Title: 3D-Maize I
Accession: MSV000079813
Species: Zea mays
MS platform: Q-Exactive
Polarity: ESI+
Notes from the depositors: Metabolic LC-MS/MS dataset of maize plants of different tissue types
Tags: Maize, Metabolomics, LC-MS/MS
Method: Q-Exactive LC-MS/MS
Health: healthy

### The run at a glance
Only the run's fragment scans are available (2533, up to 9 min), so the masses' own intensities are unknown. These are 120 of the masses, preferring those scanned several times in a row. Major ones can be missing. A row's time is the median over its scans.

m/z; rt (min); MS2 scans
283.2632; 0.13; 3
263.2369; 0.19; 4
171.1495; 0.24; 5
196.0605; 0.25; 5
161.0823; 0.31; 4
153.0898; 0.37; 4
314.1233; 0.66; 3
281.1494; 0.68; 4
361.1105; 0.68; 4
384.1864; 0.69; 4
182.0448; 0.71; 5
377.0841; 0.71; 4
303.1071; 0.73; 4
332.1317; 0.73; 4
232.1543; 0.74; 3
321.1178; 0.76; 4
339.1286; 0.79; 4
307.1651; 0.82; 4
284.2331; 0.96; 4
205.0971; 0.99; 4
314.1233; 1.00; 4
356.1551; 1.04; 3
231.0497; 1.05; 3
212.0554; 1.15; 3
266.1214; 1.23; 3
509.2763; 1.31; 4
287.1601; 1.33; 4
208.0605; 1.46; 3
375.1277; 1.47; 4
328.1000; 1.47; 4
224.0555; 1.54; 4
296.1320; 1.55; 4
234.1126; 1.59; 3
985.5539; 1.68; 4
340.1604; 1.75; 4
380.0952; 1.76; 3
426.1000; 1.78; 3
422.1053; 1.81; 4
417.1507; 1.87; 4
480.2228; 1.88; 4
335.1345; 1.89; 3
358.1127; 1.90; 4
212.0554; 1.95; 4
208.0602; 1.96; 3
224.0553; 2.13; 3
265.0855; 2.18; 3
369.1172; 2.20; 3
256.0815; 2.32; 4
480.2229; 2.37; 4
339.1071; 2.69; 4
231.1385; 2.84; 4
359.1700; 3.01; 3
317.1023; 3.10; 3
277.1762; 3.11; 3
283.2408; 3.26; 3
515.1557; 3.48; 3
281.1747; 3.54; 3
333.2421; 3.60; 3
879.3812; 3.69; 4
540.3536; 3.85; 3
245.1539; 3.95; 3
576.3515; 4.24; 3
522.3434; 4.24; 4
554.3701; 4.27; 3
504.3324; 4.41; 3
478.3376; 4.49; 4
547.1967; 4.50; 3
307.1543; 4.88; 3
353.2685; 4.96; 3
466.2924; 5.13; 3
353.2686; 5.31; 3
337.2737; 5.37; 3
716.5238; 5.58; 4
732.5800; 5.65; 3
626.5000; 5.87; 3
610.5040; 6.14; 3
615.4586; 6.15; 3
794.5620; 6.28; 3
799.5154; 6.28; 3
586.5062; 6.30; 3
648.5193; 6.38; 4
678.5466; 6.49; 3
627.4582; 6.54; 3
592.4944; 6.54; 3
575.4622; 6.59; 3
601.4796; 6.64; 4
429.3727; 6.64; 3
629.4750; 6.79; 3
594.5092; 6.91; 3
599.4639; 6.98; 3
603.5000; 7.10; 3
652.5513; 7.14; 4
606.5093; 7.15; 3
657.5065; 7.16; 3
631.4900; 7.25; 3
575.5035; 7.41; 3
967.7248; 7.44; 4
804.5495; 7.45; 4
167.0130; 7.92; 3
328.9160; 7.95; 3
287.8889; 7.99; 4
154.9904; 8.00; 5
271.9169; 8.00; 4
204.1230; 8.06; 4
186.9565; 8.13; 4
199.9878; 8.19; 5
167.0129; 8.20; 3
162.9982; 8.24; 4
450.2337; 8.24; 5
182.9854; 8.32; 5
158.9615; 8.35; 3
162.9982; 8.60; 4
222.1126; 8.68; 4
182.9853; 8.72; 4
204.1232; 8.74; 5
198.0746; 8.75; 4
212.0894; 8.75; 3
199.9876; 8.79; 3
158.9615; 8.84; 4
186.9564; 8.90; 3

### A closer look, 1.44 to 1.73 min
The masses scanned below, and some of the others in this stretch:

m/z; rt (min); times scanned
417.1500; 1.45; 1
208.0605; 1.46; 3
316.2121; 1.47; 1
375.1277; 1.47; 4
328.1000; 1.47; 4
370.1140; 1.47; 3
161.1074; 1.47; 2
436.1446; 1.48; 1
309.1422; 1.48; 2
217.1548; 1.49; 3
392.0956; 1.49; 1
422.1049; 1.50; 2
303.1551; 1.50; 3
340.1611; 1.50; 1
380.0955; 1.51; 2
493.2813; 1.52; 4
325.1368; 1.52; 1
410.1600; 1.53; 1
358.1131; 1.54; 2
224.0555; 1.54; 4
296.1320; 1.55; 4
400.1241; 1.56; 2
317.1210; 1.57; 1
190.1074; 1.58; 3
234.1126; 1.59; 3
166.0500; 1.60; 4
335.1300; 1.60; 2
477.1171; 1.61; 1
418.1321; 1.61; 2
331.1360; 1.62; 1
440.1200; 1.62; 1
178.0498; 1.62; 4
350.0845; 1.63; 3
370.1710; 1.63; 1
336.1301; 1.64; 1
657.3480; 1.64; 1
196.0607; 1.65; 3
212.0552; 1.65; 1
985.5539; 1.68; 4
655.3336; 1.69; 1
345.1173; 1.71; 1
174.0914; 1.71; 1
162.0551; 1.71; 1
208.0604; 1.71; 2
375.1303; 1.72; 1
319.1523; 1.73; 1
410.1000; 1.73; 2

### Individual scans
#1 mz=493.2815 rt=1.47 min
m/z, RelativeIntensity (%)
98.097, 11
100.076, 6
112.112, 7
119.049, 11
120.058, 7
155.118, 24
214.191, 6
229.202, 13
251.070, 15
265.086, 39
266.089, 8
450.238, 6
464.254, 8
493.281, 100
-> [M+H]+ of C28H36N4O4; a weak lead is O=C1C2c3cc(ccc3OC2c2ccc(O)cc2)C2CC(O)=NCCCN1CCCCNCCCN2 or something close to it. Class: 2-arylbenzofuran flavonoids.
Ranked candidates for C28H36N4O4 [M+H]+: O=C1C2c3cc(ccc3OC2c2ccc(O)cc2)C2CC(O)=NCCCN1CCCCNCCCN2 0.35; O=C1CC2NCCCNCCCCN(CCCN1)C(=O)C=Cc1ccc(O)c(c1)Oc1ccc2cc1 0.12; O=C1CC2NCCCNCCCCN(CCCN1)C(=O)C1c3c(cccc32)OC1c1ccc(O)cc1 0.11; O=C1CC2NCCCCNCCCN(CCCN1)C(=O)C1c3cc2ccc3OC1c1ccc(O)cc1 0.06; something else 0.36
Fragment ions: 98.097 C6H12N+; 100.076 C5H10NO+; 112.112 C7H14N+; 119.049 C8H7O+; 120.058 C8H8O+•; 155.118 C8H15N2O+; 214.191 C11H24N3O+; 229.202 C11H25N4O+; 251.070 C16H11O3+; 265.086 C17H13O3+; 450.238 C26H32N3O4+ loss of C2H5N; 464.254 C27H34N3O4+ loss of CH3N; 493.281 C28H37N4O4+ (precursor)

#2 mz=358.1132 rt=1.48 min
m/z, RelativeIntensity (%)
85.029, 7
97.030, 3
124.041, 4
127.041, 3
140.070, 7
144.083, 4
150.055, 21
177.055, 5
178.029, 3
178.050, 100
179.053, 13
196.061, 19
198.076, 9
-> [M+H]+ of C15H19NO9; probably HMBOA + O-Hex, COc1ccc2c(c1)OC(OC1OC(CO)C(O)C(O)C1O)C(=O)N2 or a near isomer.
Fragment ions: 85.029 C4H5O2+; 140.070 C7H10NO2+; 150.055 C8H8NO2+; 177.055 C10H9O3+; 178.050 C9H8NO3+; 196.061 C9H10NO4+; 198.076 C9H12NO4+

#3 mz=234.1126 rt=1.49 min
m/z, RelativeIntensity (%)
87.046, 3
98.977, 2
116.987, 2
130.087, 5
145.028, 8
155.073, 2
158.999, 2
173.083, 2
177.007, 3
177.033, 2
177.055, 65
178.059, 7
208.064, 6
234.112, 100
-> Best ion formula, uncertain: C13H16NO3+. This scan alone may not settle the call.
Fragment ions: 130.087 C6H12NO2+; 145.028 C9H5O2+ loss of C4H11NO; 177.055 C10H9O3+ loss of C3H7N; 234.112 C13H16NO3+ (precursor)

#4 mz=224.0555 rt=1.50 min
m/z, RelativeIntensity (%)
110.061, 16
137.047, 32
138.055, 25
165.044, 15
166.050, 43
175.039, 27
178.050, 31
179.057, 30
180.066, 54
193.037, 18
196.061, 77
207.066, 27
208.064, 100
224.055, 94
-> The ion is C10H10NO5+.
Ranked candidates: 6,7-dimethoxy-4H-1,4-benzoxazine-2,3-dione, COc1cc2[nH]c(=O)c(=O)oc2cc1OC as [M+H]+ 0.10; 2,4-Dihydroxy-6,7-dimethoxy-2H-1,4-benzoxazin-3(4H)-one, COc1cc2c(cc1OC)N(O)C(=O)C(O)O2 as [M+H-H2O]+ 0.04; 2,4-Dihydroxy-7,8-dimethoxy-2H-1,4-benzoxazin-3(4H)-one, COc1ccc2c(c1OC)OC(O)C(=O)N2O as [M+H-H2O]+ 0.04; something else 0.82
Fragment ions: 110.061 C6H8NO+; 137.047 C7H7NO2+•; 138.055 C7H8NO2+ loss of C3H2O3; 166.050 C8H8NO3+ loss of C2H2O2; 178.050 C9H8NO3+ loss of CH2O2; 179.057 C9H9NO3+•; 180.066 C9H10NO3+ loss of CO2; 193.037 C9H7NO4+•; 196.061 C9H10NO4+ loss of CO; 224.055 C10H10NO5+ (precursor)

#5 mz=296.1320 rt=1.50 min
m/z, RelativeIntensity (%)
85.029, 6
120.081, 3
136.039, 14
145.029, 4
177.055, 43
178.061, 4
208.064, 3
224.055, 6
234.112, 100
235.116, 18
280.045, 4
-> Ion C15H22NO3S+, likely [M]+ of C15H22NO3S; structure open.
Ranked candidates for C15H22NO3S [M]+: COc1cc(C=CC(=O)NCCC[S+](C)C)ccc1O (in silico) 0.23; something else 0.77
Fragment ions: 85.029 C4H5O2+; 136.039 C7H6NO2+; 145.029 C9H5O2+; 177.055 C10H9O3+; 234.112 C13H16NO3+ loss of C2H6S

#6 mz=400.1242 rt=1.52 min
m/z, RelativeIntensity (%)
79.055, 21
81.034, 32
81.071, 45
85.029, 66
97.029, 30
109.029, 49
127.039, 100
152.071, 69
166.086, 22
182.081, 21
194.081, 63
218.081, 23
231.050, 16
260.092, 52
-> Ion C17H22NO10+, likely [M+H]+ of C17H21NO10; structure open.
Ranked candidates for C17H21NO10 [M+H]+: O=C(O)CC(=O)OCC1OC(N2C(=O)C3CC=CCC3C2=O)C(O)C(O)C1O (in silico) 0.14; something else 0.86
Fragment ions: 79.055 C6H7+; 81.034 C5H5O+; 81.071 C6H9+; 85.029 C4H5O2+; 97.029 C5H5O2+; 109.029 C6H5O2+; 127.039 C6H7O3+; 152.071 C8H10NO2+; 166.086 C9H12NO2+; 182.081 C9H12NO3+; 194.081 C10H12NO3+; 218.081 C12H12NO3+; 231.050 C9H11O7+; 260.092 C14H14NO4+

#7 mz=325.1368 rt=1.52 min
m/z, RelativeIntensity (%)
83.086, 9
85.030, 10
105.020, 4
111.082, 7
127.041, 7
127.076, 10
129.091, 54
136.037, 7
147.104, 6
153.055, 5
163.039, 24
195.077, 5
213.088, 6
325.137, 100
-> Tentatively CC(=O)NC(CCCN(O)C(=O)C=C(C)CCO)C(=O)O (C13H22N2O6, [M+Na]+). Another ion of the same compound would help confirm this.
Fragment ions: 83.086 C6H11+; 127.076 C7H11O2+; 129.091 C7H13O2+; 136.037 C5H7NNaO2+; 153.055 C8H9O3+; 163.039 C9H7O3+; 195.077 C9H11N2O3+; 325.137 C13H22N2NaO6+ (precursor)

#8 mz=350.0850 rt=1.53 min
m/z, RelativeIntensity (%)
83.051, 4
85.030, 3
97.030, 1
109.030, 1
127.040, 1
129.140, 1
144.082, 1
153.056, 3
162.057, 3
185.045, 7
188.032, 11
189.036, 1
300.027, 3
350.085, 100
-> Ion C14H17NNaO8+, likely [M+Na]+ of C14H17NO8; structure open. This scan alone may not settle the call.
Ranked candidates for C14H17NO8 [M+Na]+: HBOA + O-Hex, O=C1Nc2ccccc2OC1OC1OC(CO)C(O)C(O)C1O 0.31; O=C1Oc2ccccc2NC1OC1OC(CO)C(O)C(O)C1O 0.05; something else 0.64
Fragment ions: 127.040 C6H7O3+; 185.045 C8H9O5+; 188.032 C8H7NNaO3+; 350.085 C14H17NNaO8+ (precursor)

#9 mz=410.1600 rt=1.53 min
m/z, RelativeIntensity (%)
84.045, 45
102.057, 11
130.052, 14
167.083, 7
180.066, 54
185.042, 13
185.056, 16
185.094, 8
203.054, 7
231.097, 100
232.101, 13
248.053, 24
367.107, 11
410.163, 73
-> Small ions: 84.045 C4H6NO+. Often a marker: 84.045 (glutamate or glutamine fragment); isomers are possible.

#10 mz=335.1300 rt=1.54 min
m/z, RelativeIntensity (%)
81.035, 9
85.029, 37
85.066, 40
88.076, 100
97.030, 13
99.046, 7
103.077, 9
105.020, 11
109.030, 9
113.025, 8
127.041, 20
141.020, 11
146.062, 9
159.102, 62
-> Small ions: 88.076 C4H10NO+, 85.029 C4H5O2+.

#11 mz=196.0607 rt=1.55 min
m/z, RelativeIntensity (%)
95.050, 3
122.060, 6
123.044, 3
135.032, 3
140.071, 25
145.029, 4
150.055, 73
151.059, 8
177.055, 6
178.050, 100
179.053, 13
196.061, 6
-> The ion is C9H10NO4+.
Fragment ions: 122.060 C7H8NO+ loss of C2H2O3; 140.071 C7H10NO2+ loss of C2O2; 150.055 C8H8NO2+ loss of CH2O2; 178.050 C9H8NO3+ loss of H2O; 196.061 C9H10NO4+ (precursor)

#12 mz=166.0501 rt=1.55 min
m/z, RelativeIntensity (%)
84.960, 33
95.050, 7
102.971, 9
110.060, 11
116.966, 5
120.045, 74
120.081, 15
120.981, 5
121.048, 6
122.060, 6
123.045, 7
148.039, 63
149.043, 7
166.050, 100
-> Best ion formula, uncertain: C8H8NO3+.
Ranked candidates for C8H7NO3 [M+H]+: Coixol, COc1ccc2nc(O)oc2c1 0.35; something else 0.65
Fragment ions: 95.050 C6H7O+ loss of C2HNO2; 110.060 C6H8NO+ loss of C2O2; 120.045 C7H6NO+ loss of CH2O2; 122.060 C7H8NO+ loss of CO2; 123.045 C7H7O2+ loss of HNCO; 148.039 C8H6NO2+ loss of H2O; 166.050 C8H8NO3+ (precursor)

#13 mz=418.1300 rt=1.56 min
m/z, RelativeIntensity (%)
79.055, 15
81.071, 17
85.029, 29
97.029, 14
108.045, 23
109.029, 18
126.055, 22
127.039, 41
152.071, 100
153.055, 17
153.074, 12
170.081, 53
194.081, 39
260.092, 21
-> Small ions: 109.029 C6H5O2+, 108.045 C6H6NO+, 97.029 C5H5O2+, 85.029 C4H5O2+, 81.071 C6H9+, 79.055 C6H7+.

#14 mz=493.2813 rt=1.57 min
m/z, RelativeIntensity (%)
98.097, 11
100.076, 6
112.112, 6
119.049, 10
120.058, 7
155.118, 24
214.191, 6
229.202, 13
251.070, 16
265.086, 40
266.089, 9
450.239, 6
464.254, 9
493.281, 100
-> [M+H]+ of C28H36N4O4; a weak lead is O=C1C2c3cc(ccc3OC2c2ccc(O)cc2)C2CC(O)=NCCCN1CCCCNCCCN2 or something close to it. Class: 2-arylbenzofuran flavonoids.
Ranked candidates for C28H36N4O4 [M+H]+: O=C1C2c3cc(ccc3OC2c2ccc(O)cc2)C2CC(O)=NCCCN1CCCCNCCCN2 0.35; O=C1CC2NCCCNCCCCN(CCCN1)C(=O)C=Cc1ccc(O)c(c1)Oc1ccc2cc1 0.12; O=C1CC2NCCCNCCCCN(CCCN1)C(=O)C1c3c(cccc32)OC1c1ccc(O)cc1 0.11; O=C1CC2NCCCCNCCCN(CCCN1)C(=O)C1c3cc2ccc3OC1c1ccc(O)cc1 0.06; something else 0.36
Fragment ions: 98.097 C6H12N+; 100.076 C5H10NO+; 112.112 C7H14N+; 119.049 C8H7O+; 120.058 C8H8O+•; 155.118 C8H15N2O+; 214.191 C11H24N3O+; 229.202 C11H25N4O+; 251.070 C16H11O3+; 265.086 C17H13O3+; 450.239 C26H32N3O4+ loss of C2H5N; 464.254 C27H34N3O4+ loss of CH3N; 493.281 C28H37N4O4+ (precursor)

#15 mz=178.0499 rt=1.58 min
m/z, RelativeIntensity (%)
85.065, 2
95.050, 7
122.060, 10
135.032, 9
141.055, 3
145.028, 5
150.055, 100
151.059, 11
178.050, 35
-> The ion is C9H8NO3+. Possibly formed in the source.
Fragment ions: 95.050 C6H7O+ loss of C3HNO2; 122.060 C7H8NO+ loss of C2O2; 150.055 C8H8NO2+ loss of CO; 178.050 C9H8NO3+ (precursor)

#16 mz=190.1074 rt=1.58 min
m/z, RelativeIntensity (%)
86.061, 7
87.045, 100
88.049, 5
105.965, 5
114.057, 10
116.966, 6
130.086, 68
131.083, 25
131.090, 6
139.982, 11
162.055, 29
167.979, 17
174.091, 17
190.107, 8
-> The ion is C8H16NO4+. Class: Carboxylic acids and derivatives.
Fragment ions: 86.061 C4H8NO+; 87.045 C4H7O2+; 130.086 C6H12NO2+ loss of C2H4O2; 190.107 C8H16NO4+ (precursor)

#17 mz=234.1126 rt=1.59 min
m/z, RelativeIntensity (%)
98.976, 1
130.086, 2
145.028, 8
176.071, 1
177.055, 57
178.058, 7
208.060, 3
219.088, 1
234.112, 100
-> The ion is C13H16NO3+.
Fragment ions: 130.086 C6H12NO2+; 145.028 C9H5O2+ loss of C4H11NO; 177.055 C10H9O3+ loss of C3H7N; 234.112 C13H16NO3+ (precursor)

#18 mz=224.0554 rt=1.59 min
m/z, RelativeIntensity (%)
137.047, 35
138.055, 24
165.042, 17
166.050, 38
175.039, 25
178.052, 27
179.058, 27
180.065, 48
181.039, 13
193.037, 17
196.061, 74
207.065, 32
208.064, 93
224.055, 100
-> Best ion formula, uncertain: C10H10NO5+.
Fragment ions: 137.047 C7H7NO2+•; 138.055 C7H8NO2+ loss of C3H2O3; 165.042 C8H7NO3+•; 166.050 C8H8NO3+ loss of C2H2O2; 179.058 C9H9NO3+•; 180.065 C9H10NO3+ loss of CO2; 193.037 C9H7NO4+•; 196.061 C9H10NO4+ loss of CO; 224.055 C10H10NO5+ (precursor)

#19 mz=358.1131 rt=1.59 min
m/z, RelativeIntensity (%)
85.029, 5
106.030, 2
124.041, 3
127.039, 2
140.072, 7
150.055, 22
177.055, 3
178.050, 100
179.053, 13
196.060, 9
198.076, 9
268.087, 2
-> [M+H]+ of C15H19NO9; probably HMBOA + O-Hex, COc1ccc2c(c1)OC(OC1OC(CO)C(O)C(O)C1O)C(=O)N2 or a near isomer.
Fragment ions: 85.029 C4H5O2+; 150.055 C8H8NO2+; 178.050 C9H8NO3+; 196.060 C9H10NO4+; 198.076 C9H12NO4+

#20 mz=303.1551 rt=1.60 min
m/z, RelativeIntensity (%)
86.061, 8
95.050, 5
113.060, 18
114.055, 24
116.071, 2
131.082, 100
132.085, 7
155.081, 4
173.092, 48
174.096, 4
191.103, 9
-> Comes out with scan 7, and together they fit one molecule, C13H22N2O6, as [M+Na]+ there and [M+H]+ here. [M+H]+ of C13H22N2O6, probably CC(=O)NC(CCCN(O)C(=O)C=C(C)CCO)C(=O)O.
Ranked candidates for C13H22N2O6 [M+H]+: CC(=O)NC(CCCN(O)C(=O)C=C(C)CCO)C(=O)O 0.71; something else 0.29
Fragment ions: 86.061 C4H8NO+; 95.050 C6H7O+; 113.060 C6H9O2+ from *C(=O)C=C(C)CCO; 114.055 C5H8NO2+; 131.082 C5H11N2O2+; 155.081 C7H11N2O2+; 173.092 C7H13N2O3+; 191.103 C7H15N2O4+ from *N(O)CCCC(NC(C)=O)C(=O)O

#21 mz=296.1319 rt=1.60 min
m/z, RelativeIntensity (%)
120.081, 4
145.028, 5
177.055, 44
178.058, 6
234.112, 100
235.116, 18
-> Ion C15H22NO3S+, likely [M]+ of C15H22NO3S; structure open.
Ranked candidates for C15H22NO3S [M]+: COc1cc(C=CC(=O)NCCC[S+](C)C)ccc1O (in silico) 0.23; something else 0.77
Fragment ions: 145.028 C9H5O2+; 177.055 C10H9O3+; 234.112 C13H16NO3+ loss of C2H6S

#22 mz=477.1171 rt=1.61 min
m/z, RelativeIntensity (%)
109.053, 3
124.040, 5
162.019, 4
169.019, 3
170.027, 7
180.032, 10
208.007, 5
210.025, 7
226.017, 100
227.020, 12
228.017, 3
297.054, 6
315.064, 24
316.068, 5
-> Ion C18H25N2O11S+, likely [M+H]+ of C18H24N2O11S; structure open.
Fragment ions: 124.040 C6H6NO2+; 170.027 C7H8NO2S+; 208.007 C9H6NO3S+; 210.025 C5H8NO8+; 226.017 C9H8NO4S+; 297.054 C12H13N2O5S+; 315.064 C12H15N2O6S+

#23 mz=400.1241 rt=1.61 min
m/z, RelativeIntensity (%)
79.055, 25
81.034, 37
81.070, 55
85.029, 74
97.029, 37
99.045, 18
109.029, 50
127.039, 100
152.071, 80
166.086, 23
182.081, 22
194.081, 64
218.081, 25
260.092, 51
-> The ion is C17H22NO10+.
Fragment ions: 79.055 C6H7+; 81.034 C5H5O+; 81.070 C6H9+; 85.029 C4H5O2+; 97.029 C5H5O2+; 99.045 C5H7O2+; 109.029 C6H5O2+; 127.039 C6H7O3+; 152.071 C8H10NO2+; 166.086 C9H12NO2+; 182.081 C9H12NO3+; 194.081 C10H12NO3+; 218.081 C12H12NO3+; 260.092 C14H14NO4+

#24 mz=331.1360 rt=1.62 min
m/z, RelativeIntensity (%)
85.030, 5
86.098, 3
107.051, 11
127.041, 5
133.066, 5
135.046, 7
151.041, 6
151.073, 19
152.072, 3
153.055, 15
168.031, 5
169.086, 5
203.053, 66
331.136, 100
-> Best ion formula, uncertain: C13H24NaO8+.
Fragment ions: 151.073 C7H12NaO2+; 153.055 C8H9O3+; 169.086 C9H13O3+; 203.053 C6H12NaO6+; 331.136 C13H24NaO8+ (precursor)

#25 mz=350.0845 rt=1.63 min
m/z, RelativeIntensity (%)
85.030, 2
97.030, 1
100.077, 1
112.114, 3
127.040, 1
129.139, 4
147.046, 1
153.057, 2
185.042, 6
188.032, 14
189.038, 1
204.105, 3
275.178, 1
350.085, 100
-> Best ion formula, uncertain: C14H17NNaO8+.
Ranked candidates for C14H17NO8 [M+Na]+: HBOA + O-Hex, O=C1Nc2ccccc2OC1OC1OC(CO)C(O)C(O)C1O 0.18; O=C1Oc2ccccc2NC1OC1OC(CO)C(O)C(O)C1O 0.06; something else 0.76
Fragment ions: 127.040 C6H7O3+; 185.042 C6H10NaO5+; 188.032 C8H7NNaO3+; 350.085 C14H17NNaO8+ (precursor)

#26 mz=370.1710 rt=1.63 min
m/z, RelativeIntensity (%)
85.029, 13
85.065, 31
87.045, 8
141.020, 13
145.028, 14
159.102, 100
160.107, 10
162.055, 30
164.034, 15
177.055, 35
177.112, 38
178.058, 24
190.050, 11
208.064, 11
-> Best ion formula, uncertain: C14H28NO10+.
Fragment ions: 85.029 C4H5O2+; 85.065 C5H9O+; 87.045 C4H7O2+; 145.028 C9H5O2+; 159.102 C8H15O3+; 162.055 C9H8NO2+; 164.034 C8H6NO3+; 177.055 C10H9O3+; 177.112 C8H17O4+; 190.050 C10H8NO3+

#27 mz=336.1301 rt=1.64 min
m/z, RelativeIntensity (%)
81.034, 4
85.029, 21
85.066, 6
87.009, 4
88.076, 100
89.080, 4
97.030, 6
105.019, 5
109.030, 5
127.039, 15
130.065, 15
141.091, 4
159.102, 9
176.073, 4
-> Best ion formula, uncertain: C13H22NO9+.
Fragment ions: 85.029 C4H5O2+; 88.076 C4H10NO+; 105.019 C3H5O4+; 127.039 C6H7O3+; 130.065 C9H8N+; 141.091 C8H13O2+; 159.102 C8H15O3+

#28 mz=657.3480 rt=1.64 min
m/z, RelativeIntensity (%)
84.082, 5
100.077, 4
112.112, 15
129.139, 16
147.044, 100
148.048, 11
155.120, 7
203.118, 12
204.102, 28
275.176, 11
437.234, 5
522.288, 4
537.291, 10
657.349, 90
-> Best ion formula, uncertain: C34H49N4O9+.
Ranked candidates for C34H48N4O9 [M+H]+: O=C1CC(c2ccc(O)cc2)NCCCNCCCCN(C(=O)C=Cc2ccc(OC3OC(CO)C(O)C(O)C3O)cc2)CCCN1 (in silico) 0.11; O=C1CC(c2ccc(OC3OC(CO)C(O)C(O)C3O)cc2)NCCCNCCCCN(C(=O)C=Cc2ccc(O)cc2)CCCN1 (in silico) 0.03; something else 0.86
Fragment ions: 112.112 C7H14N+; 129.139 C7H17N2+; 147.044 C9H7O2+; 203.118 C12H15N2O+; 204.102 C12H14NO2+; 275.176 C16H23N2O2+; 437.234 C27H33O5+; 522.288 C31H40NO6+; 537.291 C26H41N4O8+; 657.349 C34H49N4O9+ (precursor)

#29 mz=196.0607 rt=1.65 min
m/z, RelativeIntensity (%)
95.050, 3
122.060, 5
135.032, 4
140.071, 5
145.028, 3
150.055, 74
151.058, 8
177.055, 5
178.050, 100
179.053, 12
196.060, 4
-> The ion is C9H10NO4+.
Fragment ions: 122.060 C7H8NO+ loss of C2H2O3; 140.071 C7H10NO2+ loss of C2O2; 150.055 C8H8NO2+ loss of CH2O2; 178.050 C9H8NO3+ loss of H2O; 196.060 C9H10NO4+ (precursor)

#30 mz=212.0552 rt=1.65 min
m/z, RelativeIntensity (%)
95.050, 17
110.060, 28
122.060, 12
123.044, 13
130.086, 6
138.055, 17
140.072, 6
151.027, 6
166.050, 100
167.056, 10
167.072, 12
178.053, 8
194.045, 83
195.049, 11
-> Tentatively DIMBOA, COc1ccc2c(c1)OC(O)C(=O)N2O (C9H9NO5, [M+H]+).
Ranked candidates for C9H9NO5 [M+H]+: DIMBOA, COc1ccc2c(c1)OC(O)C(=O)N2O 0.55; N-hydroxy-N-(2-hydroxy-4-methoxyphenyl)-2-oxoacetamide, COc1ccc(N(O)C(=O)C=O)c(O)c1 0.04; something else 0.41
Fragment ions: 95.050 C6H7O+; 110.060 C6H8NO+; 122.060 C7H8NO+ loss of C2H2O4; 123.044 C7H7O2+ loss of C2H3NO3; 138.055 C7H8NO2+ loss of C2H2O3; 166.050 C8H8NO3+ loss of CH2O2; 194.045 C9H8NO4+ loss of H2O

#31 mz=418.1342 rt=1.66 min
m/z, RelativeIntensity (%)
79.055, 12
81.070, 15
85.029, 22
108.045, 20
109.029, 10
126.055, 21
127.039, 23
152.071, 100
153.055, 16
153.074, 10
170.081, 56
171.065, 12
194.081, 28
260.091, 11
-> The ion is C17H24NO11+.
Fragment ions: 79.055 C6H7+; 81.070 C6H9+; 85.029 C4H5O2+; 108.045 C6H6NO+; 109.029 C6H5O2+; 126.055 C6H8NO2+; 127.039 C6H7O3+; 152.071 C8H10NO2+; 153.055 C8H9O3+; 170.081 C8H12NO3+; 171.065 C8H11O4+; 194.081 C10H12NO3+; 260.091 C14H14NO4+

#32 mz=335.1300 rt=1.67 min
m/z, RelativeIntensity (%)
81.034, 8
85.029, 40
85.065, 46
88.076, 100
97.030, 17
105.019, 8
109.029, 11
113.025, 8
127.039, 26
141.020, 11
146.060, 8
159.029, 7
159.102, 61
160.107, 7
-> Small ions: 109.029 C6H5O2+, 105.019 C3H5O4+, 88.076 C4H10NO+, 85.065 C5H9O+, 85.029 C4H5O2+, 81.034 C5H5O+.

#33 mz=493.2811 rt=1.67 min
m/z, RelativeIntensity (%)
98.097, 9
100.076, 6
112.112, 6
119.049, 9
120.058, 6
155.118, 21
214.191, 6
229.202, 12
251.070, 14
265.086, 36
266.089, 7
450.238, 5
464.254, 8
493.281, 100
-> [M+H]+ of C28H36N4O4; a weak lead is O=C1C2c3cc(ccc3OC2c2ccc(O)cc2)C2CC(O)=NCCCN1CCCCNCCCN2 or something close to it. Class: 2-arylbenzofuran flavonoids.
Ranked candidates for C28H36N4O4 [M+H]+: O=C1C2c3cc(ccc3OC2c2ccc(O)cc2)C2CC(O)=NCCCN1CCCCNCCCN2 0.35; O=C1CC2NCCCNCCCCN(CCCN1)C(=O)C=Cc1ccc(O)c(c1)Oc1ccc2cc1 0.12; O=C1CC2NCCCNCCCCN(CCCN1)C(=O)C1c3c(cccc32)OC1c1ccc(O)cc1 0.11; O=C1CC2NCCCCNCCCN(CCCN1)C(=O)C1c3cc2ccc3OC1c1ccc(O)cc1 0.06; something else 0.36
Fragment ions: 98.097 C6H12N+; 100.076 C5H10NO+; 112.112 C7H14N+; 119.049 C8H7O+; 120.058 C8H8O+•; 155.118 C8H15N2O+; 214.191 C11H24N3O+; 229.202 C11H25N4O+; 251.070 C16H11O3+; 265.086 C17H13O3+; 450.238 C26H32N3O4+ loss of C2H5N; 464.254 C27H34N3O4+ loss of CH3N; 493.281 C28H37N4O4+ (precursor)

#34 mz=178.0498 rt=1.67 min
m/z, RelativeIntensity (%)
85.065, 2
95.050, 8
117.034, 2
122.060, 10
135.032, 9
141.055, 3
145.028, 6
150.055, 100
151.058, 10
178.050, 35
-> The ion is C9H8NO3+.
Fragment ions: 95.050 C6H7O+ loss of C3HNO2; 122.060 C7H8NO+ loss of C2O2; 150.055 C8H8NO2+ loss of CO; 178.050 C9H8NO3+ (precursor)

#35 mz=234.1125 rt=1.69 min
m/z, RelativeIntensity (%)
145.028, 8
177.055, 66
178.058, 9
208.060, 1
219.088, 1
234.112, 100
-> The ion is C13H16NO3+.
Fragment ions: 145.028 C9H5O2+ loss of C4H11NO; 177.055 C10H9O3+ loss of C3H7N; 234.112 C13H16NO3+ (precursor)

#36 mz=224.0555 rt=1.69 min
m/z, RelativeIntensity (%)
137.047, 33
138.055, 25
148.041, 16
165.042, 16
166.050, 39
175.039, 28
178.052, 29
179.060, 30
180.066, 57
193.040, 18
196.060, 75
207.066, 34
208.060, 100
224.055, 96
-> The ion is C10H10NO5+.
Fragment ions: 137.047 C7H7NO2+•; 138.055 C7H8NO2+ loss of C3H2O3; 165.042 C8H7NO3+•; 166.050 C8H8NO3+ loss of C2H2O2; 180.066 C9H10NO3+ loss of CO2; 196.060 C9H10NO4+ loss of CO; 224.055 C10H10NO5+ (precursor)

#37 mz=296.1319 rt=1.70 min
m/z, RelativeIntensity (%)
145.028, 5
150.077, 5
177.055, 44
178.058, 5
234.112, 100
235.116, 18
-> Ion C15H22NO3S+, likely [M]+ of C15H22NO3S; structure open.
Ranked candidates for C15H22NO3S [M]+: COc1cc(C=CC(=O)NCCC[S+](C)C)ccc1O (in silico) 0.23; something else 0.77
Fragment ions: 145.028 C9H5O2+; 177.055 C10H9O3+; 234.112 C13H16NO3+ loss of C2H6S

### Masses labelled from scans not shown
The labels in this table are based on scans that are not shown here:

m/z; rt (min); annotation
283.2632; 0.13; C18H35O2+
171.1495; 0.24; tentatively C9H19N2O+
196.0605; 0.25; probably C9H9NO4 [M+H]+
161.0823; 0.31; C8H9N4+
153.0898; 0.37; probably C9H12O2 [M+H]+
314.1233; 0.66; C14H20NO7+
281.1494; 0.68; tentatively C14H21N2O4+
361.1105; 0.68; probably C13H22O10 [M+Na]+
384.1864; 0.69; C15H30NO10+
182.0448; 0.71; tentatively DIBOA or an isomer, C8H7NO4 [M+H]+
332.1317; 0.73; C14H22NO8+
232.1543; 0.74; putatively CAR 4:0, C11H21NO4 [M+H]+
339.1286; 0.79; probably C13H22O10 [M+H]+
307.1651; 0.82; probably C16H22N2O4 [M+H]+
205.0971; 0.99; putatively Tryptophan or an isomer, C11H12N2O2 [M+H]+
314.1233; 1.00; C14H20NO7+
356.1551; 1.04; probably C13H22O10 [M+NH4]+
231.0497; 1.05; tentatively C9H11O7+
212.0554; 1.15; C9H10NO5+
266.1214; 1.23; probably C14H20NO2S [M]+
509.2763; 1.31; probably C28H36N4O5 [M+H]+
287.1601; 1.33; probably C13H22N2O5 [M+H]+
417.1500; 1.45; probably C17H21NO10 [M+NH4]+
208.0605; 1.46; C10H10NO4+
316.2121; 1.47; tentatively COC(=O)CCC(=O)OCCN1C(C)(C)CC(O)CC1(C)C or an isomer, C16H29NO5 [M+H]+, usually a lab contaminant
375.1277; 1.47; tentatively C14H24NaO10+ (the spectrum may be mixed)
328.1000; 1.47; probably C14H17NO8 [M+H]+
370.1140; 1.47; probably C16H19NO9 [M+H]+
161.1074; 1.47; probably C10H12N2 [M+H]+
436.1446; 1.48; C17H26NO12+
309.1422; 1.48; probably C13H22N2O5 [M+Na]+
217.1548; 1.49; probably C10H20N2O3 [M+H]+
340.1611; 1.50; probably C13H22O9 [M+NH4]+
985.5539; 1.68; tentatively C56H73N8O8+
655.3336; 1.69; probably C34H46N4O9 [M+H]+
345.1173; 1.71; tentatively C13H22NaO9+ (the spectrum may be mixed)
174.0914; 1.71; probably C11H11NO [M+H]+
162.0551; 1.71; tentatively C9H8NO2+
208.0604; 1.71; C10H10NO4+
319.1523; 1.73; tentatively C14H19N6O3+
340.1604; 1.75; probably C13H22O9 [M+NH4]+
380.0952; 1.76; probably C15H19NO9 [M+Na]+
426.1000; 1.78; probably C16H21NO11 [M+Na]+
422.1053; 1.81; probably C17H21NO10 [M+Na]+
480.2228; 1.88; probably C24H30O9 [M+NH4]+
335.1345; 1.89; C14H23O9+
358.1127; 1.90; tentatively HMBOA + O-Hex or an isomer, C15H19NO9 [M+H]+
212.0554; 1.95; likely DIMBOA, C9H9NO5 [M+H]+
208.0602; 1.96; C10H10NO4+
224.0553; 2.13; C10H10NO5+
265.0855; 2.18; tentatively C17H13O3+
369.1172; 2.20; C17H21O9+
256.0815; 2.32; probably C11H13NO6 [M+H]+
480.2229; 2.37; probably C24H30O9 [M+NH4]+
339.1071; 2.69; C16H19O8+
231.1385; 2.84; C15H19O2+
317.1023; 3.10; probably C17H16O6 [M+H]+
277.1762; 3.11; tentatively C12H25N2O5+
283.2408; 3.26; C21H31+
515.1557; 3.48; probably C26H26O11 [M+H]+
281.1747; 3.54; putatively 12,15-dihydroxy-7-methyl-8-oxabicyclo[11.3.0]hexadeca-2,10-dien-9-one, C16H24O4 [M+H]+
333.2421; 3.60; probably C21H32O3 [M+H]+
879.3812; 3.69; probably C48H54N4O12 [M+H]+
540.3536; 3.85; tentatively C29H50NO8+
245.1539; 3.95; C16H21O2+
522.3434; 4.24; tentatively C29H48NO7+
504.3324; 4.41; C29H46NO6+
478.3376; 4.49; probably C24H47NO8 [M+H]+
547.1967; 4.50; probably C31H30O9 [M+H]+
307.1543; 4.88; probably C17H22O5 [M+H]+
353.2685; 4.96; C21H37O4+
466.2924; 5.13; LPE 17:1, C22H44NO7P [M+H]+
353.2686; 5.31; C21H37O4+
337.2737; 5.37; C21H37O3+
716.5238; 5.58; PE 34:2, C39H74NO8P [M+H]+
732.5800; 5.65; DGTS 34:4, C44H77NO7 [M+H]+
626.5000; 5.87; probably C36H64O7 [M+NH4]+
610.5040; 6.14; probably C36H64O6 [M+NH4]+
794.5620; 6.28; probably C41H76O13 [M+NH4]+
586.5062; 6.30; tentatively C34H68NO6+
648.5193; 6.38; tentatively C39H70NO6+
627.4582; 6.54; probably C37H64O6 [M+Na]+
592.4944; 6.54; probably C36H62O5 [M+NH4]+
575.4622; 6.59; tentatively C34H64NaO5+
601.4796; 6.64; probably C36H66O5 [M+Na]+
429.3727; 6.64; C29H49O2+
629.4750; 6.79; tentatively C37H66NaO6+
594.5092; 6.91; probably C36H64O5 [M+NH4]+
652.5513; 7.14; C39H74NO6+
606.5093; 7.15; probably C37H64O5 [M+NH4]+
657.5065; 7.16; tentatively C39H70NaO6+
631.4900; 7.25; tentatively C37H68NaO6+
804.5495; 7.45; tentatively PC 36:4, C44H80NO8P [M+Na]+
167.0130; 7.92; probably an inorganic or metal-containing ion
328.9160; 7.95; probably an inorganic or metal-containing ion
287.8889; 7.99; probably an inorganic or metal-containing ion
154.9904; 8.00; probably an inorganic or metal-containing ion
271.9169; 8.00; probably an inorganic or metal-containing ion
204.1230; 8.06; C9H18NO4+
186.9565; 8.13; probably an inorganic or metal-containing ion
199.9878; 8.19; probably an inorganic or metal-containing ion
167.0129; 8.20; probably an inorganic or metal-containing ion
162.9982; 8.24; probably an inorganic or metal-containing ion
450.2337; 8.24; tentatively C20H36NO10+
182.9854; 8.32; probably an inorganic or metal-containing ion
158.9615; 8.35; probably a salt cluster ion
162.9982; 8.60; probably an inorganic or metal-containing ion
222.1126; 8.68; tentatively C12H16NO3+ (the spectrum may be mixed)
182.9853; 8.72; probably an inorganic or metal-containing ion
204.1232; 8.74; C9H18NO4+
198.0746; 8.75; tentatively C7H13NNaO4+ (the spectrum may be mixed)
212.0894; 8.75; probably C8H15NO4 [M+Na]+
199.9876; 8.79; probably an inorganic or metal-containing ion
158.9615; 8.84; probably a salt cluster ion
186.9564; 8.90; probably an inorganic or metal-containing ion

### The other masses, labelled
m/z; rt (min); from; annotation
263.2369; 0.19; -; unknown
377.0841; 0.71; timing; probably [M+K]+ of the molecule that gives 339.1286 (C13H22O10)
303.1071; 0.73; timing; probably [M+H-2H2O]+ of the molecule that gives 339.1286 (C13H22O10)
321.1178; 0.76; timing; probably [M+H-H2O]+ of the molecule that gives 339.1286 (C13H22O10)
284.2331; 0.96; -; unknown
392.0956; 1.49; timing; probably [M+Na]+ of the molecule that gives 370.1140 (C16H19NO9)
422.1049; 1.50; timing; probably [M+Na]+ of the molecule that gives 417.1500 (C17H21NO10)
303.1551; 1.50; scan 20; likely CC(=O)NC(CCCN(O)C(=O)C=C(C)CCO)C(=O)O, C13H22N2O6 [M+H]+
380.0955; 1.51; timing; probably [M+Na]+ of the molecule that gives 358.1131 (likely HMBOA + O-Hex or an isomer)
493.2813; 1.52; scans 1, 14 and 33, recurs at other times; tentatively O=C1C2c3cc(ccc3OC2c2ccc(O)cc2)C2CC(O)=NCCCN1CCCCNCCCN2 or an isomer, C28H36N4O4 [M+H]+ (perhaps background, or a peak's tail)
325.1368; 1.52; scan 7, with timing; probably [M+Na]+ of the molecule that gives 303.1551 (likely CC(=O)NC(CCCN(O)C(=O)C=C(C)CCO)C(=O)O)
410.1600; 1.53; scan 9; unknown
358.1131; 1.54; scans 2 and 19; likely HMBOA + O-Hex or an isomer, C15H19NO9 [M+H]+
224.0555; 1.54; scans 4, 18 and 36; C10H10NO5+
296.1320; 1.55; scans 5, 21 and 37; probably C15H22NO3S [M]+
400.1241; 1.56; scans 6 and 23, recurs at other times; probably C17H21NO10 [M+H]+ (perhaps background, or a peak's tail)
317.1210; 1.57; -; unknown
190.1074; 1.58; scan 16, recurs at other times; C8H16NO4+ (perhaps background, or a peak's tail)
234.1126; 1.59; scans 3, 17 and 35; tentatively C13H16NO3+
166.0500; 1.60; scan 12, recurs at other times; tentatively C8H8NO3+ (perhaps background, or a peak's tail)
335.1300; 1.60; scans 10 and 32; unknown
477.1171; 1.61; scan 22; probably C18H24N2O11S [M+H]+
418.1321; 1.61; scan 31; C17H24NO11+
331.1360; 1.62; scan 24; tentatively C13H24NaO8+
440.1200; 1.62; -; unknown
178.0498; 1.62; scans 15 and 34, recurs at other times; C9H8NO3+ (perhaps background, or a peak's tail)
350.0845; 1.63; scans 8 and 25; probably C14H17NO8 [M+Na]+
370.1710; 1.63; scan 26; tentatively C14H28NO10+
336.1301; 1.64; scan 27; tentatively C13H22NO9+
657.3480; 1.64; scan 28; tentatively C34H49N4O9+
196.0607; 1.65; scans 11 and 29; C9H10NO4+
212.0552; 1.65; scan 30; tentatively DIMBOA, C9H9NO5 [M+H]+
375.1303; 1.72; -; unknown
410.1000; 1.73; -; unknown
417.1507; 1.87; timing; probably [M+NH4]+ of the molecule that gives 422.1053 (C17H21NO10)
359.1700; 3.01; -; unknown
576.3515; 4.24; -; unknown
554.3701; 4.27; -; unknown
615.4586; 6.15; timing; probably [M+Na]+ of the molecule that gives 610.5040 (C36H64O6)
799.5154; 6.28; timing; probably [M+Na]+ of the molecule that gives 794.5620 (C41H76O13)
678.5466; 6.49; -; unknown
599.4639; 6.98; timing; probably [M+Na]+ of the molecule that gives 594.5092 (C36H64O5)
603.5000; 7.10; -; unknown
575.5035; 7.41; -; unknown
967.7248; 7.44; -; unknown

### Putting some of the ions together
- At 0.79 min, 4 masses probably come from one molecule, C13H22O10: 339.1286 [M+H]+, 377.0841 [M+K]+, 321.1178 [M+H-H2O]+ and 303.1071 [M+H-2H2O]+.
- At 1.45 min, 2 masses probably come from one molecule, C17H21NO10: 417.1500 [M+NH4]+ and 422.1049 [M+Na]+.
- At 1.47 min, 2 masses probably come from one molecule, C16H19NO9: 370.1140 [M+H]+ and 392.0956 [M+Na]+.
- At 1.50 min, 2 masses probably come from one molecule, likely CC(=O)NC(CCCN(O)C(=O)C=C(C)CCO)C(=O)O (C13H22N2O6): 303.1551 [M+H]+ and 325.1368 [M+Na]+.
- At 1.54 min, 2 masses probably come from one molecule, likely HMBOA + O-Hex or an isomer (C15H19NO9): 358.1131 [M+H]+ and 380.0955 [M+Na]+.
- At 1.81 min, 2 masses probably come from one molecule, C17H21NO10: 422.1053 [M+Na]+ and 417.1507 [M+NH4]+.
- At 6.14 min, 2 masses probably come from one molecule, C36H64O6: 610.5040 [M+NH4]+ and 615.4586 [M+Na]+.
- At 6.28 min, 2 masses probably come from one molecule, C41H76O13: 794.5620 [M+NH4]+ and 799.5154 [M+Na]+.
- At 6.91 min, 2 masses probably come from one molecule, C36H64O5: 594.5092 [M+NH4]+ and 599.4639 [M+Na]+.